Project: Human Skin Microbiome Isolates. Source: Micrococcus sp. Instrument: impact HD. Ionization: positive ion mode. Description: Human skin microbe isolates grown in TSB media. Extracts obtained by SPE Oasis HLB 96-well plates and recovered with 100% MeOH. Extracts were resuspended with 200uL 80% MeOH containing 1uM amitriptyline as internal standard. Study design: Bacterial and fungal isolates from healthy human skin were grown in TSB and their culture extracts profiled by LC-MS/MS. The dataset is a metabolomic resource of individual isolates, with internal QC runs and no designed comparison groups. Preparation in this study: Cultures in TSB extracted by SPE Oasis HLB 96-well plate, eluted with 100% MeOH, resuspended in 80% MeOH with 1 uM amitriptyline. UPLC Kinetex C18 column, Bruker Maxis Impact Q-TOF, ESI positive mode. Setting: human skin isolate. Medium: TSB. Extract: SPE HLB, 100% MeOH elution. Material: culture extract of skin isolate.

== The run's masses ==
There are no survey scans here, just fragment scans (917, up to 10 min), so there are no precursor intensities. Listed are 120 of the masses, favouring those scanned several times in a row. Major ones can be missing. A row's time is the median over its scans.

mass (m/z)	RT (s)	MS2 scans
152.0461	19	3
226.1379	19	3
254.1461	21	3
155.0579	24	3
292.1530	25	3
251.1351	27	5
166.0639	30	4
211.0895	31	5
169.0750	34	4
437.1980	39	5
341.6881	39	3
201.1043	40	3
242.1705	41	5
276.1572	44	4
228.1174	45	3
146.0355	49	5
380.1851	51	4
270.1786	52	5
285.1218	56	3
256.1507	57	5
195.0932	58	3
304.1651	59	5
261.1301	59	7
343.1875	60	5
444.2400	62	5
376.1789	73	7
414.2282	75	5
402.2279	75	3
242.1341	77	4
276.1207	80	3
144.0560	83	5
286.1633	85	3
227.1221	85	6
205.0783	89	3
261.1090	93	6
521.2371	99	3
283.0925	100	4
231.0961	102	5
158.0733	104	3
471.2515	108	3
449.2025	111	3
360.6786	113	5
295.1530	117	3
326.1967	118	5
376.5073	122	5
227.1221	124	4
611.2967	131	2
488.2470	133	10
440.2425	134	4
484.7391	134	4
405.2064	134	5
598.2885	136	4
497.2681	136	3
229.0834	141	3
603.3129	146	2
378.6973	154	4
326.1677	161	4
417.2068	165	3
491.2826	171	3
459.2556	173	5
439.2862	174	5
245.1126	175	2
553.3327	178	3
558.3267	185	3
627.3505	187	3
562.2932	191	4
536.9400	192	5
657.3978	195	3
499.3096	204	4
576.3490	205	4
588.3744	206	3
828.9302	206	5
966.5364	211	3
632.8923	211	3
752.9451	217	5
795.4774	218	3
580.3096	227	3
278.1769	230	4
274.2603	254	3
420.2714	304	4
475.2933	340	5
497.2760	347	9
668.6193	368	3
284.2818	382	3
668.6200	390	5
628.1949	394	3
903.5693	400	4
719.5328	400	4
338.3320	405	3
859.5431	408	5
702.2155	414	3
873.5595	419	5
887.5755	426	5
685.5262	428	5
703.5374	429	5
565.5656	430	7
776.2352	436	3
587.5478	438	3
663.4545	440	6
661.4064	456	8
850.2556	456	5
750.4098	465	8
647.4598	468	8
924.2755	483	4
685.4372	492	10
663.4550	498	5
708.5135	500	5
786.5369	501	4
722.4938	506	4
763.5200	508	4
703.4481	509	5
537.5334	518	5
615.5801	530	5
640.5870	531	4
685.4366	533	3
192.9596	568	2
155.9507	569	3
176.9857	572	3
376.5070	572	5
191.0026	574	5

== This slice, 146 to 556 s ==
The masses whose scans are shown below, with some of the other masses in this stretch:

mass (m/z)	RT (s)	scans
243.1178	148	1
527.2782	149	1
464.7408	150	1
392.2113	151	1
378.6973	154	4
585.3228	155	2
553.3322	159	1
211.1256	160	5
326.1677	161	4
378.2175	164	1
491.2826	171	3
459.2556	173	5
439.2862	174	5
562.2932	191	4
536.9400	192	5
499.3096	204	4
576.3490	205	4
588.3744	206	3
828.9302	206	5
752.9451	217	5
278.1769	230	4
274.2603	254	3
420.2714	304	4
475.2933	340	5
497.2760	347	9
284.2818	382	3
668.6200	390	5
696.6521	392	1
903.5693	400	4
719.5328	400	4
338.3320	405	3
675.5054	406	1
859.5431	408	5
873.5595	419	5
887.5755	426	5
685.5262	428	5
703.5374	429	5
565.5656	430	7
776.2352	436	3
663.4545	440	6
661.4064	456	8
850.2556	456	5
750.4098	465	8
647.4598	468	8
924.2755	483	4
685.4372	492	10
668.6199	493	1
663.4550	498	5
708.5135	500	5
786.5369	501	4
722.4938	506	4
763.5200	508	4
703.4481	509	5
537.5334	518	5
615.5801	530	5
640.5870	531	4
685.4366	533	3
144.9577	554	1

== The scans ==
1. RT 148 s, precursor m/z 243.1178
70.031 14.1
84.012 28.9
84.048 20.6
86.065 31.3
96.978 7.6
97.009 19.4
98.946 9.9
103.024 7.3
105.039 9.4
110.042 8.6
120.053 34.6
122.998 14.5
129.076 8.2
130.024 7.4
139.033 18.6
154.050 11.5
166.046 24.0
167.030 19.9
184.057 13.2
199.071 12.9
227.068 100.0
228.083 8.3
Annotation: Not annotated.

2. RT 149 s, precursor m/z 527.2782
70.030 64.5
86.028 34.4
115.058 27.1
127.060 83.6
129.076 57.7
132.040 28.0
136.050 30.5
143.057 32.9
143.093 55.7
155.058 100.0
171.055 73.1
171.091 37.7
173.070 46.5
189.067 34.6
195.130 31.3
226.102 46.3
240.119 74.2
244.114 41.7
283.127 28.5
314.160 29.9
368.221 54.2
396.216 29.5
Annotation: By mass alone: 136.050 C6H6N3O+.

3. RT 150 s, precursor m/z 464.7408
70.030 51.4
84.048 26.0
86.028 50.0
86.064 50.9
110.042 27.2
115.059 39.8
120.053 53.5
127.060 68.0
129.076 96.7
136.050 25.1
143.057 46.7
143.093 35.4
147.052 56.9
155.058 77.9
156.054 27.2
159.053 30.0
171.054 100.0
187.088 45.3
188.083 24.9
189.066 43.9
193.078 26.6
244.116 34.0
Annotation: By mass alone: 143.093 C5H11N4O+.

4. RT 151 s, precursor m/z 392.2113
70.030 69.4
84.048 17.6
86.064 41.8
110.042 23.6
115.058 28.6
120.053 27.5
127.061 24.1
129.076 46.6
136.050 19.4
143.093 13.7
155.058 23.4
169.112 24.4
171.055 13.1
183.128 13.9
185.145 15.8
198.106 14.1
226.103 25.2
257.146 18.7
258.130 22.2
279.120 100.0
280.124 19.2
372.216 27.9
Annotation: By mass alone: 143.093 C5H11N4O+.

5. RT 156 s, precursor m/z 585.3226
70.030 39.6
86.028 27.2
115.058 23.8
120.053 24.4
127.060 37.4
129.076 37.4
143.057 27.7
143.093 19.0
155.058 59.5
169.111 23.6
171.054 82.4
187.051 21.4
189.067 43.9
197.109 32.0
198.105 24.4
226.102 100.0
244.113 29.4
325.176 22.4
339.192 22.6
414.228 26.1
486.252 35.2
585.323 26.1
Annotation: By mass alone: 143.093 C5H11N4O+.

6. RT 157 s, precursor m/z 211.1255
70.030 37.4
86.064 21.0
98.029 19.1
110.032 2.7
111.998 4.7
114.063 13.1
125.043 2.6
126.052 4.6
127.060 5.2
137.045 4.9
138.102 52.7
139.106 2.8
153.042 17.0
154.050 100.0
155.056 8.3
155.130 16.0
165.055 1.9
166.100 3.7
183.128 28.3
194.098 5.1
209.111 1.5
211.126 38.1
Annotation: No confident match or formula.

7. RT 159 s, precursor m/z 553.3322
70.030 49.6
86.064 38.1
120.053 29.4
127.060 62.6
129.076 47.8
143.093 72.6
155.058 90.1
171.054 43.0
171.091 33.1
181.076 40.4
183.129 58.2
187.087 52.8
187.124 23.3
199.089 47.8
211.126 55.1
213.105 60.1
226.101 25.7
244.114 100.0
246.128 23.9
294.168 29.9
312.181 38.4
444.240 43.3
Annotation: By mass alone: 171.091 C11H11N2+, 143.093 C5H11N4O+.

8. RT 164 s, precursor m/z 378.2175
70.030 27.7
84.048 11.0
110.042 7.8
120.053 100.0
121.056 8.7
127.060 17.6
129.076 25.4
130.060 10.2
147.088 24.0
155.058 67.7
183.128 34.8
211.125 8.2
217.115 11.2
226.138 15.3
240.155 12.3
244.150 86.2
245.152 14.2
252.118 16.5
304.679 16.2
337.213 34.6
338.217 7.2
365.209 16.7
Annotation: Unassigned.

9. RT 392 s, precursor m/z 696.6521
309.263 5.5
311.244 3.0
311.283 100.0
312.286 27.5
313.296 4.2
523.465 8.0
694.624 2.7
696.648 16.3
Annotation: Formula candidates: C43H86NO5+ 0.30.

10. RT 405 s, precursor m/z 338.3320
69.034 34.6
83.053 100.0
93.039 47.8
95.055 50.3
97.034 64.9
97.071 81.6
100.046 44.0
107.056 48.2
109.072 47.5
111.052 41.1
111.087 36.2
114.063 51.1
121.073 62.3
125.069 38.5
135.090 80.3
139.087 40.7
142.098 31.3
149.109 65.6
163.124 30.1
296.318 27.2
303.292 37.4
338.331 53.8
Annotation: No annotation.

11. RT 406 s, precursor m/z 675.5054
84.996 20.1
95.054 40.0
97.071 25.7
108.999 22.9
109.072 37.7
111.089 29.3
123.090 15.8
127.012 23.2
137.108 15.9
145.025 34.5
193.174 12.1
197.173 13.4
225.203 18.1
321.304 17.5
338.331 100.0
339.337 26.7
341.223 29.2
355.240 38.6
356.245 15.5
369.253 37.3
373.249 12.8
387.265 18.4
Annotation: By mass alone: 137.108 C8H13N2+.

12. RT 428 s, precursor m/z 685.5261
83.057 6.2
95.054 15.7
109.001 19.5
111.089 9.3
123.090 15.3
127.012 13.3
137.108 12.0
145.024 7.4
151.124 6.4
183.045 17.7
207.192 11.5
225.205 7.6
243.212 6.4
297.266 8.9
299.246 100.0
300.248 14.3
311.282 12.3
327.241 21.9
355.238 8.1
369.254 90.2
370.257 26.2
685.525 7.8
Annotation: By mass alone: 151.124 C9H15N2+, 137.108 C8H13N2+.

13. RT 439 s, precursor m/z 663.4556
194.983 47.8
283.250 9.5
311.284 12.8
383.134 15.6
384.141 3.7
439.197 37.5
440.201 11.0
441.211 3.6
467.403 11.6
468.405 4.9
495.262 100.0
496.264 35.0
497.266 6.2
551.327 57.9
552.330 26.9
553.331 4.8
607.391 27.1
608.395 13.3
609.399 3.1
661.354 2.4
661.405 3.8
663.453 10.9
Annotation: Composition C42H64O4P+; not identified further. A better scan would help confirm this.

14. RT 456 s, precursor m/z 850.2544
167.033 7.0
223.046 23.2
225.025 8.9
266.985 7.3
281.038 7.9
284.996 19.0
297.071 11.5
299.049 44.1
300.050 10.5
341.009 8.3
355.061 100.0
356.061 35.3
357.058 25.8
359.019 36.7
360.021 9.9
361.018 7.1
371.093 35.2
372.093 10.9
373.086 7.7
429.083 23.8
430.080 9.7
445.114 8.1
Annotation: Ion formula probably C42H44NO18+. Another ion of the same compound would help confirm this. Confidence 0.77.
Peak assignments: m/z 284.996 C6H7NO12+• | m/z 356.061 C14H14NO10+ | m/z 361.018 C16H9O10+ | m/z 371.093 C23H15O5+ | m/z 429.083 C21H17O10+ | m/z 445.114 C22H21O10+

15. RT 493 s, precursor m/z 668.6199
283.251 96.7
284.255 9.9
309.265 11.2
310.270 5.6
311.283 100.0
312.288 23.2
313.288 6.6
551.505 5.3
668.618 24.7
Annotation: Ion formula probably C41H82NO5+. The call may need more than this one scan.

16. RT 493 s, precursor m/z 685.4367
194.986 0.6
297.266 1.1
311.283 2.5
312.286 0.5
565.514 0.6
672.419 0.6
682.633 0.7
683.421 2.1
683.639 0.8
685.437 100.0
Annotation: Composition C42H63NaO4P+; not identified further. Another ion of the same compound would help confirm this.

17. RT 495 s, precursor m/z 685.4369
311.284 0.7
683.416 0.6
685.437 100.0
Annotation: Tentatively Tris(2,4-di-tert-butylphenyl)phosphate, CC(C)(C)c1ccc(OP(=O)(Oc2ccc(C(C)(C)C)cc2C(C)(C)C)Oc2ccc(C(C)(C)C)cc2C(C)(C)C)c(C(C)(C)C)c1 (C42H63O4P, [M+Na]+). Confidence 0.61. Class: Organic phosphoric acids and derivatives. Another ion of the same compound would help confirm this.

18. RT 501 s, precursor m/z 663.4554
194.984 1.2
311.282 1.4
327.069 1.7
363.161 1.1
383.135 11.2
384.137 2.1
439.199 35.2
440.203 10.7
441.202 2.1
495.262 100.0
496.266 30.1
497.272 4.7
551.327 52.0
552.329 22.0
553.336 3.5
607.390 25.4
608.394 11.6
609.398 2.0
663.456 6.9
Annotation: Composition C42H64O4P+; not identified further. A better scan would help confirm this.

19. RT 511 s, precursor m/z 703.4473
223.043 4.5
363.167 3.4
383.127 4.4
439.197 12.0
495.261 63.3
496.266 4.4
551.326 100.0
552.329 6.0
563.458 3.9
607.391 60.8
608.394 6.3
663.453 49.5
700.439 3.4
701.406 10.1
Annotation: Ion formula probably C42H65NaO5P+. Confidence 0.87.
Peak assignments: m/z 551.326 C32H49NaO4P+ (loss of C10H16O) | m/z 607.391 C38H56O4P+ (loss of C4H9NaO)

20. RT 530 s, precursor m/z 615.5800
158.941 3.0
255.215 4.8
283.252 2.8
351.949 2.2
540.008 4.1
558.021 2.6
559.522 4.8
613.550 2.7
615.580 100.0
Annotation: Ion formula probably C38H76N2NaO2+. A better scan would help confirm this.

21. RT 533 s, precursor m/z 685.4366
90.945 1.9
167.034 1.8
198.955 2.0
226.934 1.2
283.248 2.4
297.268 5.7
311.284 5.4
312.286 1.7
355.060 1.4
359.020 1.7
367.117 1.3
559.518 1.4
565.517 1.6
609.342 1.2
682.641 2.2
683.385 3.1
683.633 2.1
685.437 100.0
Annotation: Composition C42H63NaO4P+; not identified further. Another ion of the same compound would help confirm this.

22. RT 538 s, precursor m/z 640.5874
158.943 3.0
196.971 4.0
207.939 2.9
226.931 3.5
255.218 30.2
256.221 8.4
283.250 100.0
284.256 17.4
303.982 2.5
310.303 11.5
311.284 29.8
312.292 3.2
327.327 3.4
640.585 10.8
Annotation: Ion formula probably C39H78NO5+. Confidence 0.69.

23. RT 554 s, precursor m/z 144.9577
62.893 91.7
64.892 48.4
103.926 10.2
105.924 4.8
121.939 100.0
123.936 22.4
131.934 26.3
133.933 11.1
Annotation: Reads as inorganic or metal-containing ion. Confidence 0.80.

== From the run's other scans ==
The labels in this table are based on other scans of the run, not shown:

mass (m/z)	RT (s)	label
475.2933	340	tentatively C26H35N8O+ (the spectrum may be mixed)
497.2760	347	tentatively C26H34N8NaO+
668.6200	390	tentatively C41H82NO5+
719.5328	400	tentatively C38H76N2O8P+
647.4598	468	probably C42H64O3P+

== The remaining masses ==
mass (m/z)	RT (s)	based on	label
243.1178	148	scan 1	unlabelled
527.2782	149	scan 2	unlabelled
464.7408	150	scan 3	unlabelled
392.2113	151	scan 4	unlabelled
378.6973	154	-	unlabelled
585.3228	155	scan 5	unlabelled
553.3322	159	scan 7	unlabelled
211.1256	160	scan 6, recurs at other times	unlabelled (perhaps background, or a peak's tail)
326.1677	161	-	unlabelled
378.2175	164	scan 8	unlabelled
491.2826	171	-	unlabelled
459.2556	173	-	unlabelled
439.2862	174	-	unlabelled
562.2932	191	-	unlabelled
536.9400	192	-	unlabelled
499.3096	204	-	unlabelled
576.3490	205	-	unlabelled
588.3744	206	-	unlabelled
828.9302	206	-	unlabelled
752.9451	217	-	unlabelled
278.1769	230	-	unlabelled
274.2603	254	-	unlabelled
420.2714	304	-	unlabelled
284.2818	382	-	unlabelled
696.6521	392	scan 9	unlabelled
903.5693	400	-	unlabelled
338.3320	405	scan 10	unlabelled
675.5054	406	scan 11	unlabelled
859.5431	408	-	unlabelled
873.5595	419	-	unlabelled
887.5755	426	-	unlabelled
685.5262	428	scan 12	unlabelled
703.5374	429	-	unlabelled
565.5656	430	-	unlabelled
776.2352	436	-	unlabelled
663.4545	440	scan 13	probably C42H64O4P+
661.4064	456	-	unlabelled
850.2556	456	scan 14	tentatively C42H44NO18+
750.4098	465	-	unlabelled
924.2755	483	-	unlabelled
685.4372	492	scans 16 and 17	tentatively Tris(2,4-di-tert-butylphenyl)phosphate, C42H63O4P [M+Na]+, usually a lab contaminant
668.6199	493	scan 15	tentatively C41H82NO5+
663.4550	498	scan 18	probably C42H64O4P+
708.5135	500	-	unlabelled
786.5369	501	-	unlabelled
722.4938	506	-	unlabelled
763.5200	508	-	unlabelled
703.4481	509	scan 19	tentatively C42H65NaO5P+
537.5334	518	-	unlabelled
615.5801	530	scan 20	tentatively C38H76N2NaO2+
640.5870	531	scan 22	tentatively C39H78NO5+
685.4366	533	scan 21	probably C42H63NaO4P+
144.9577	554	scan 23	probably an inorganic or metal-containing ion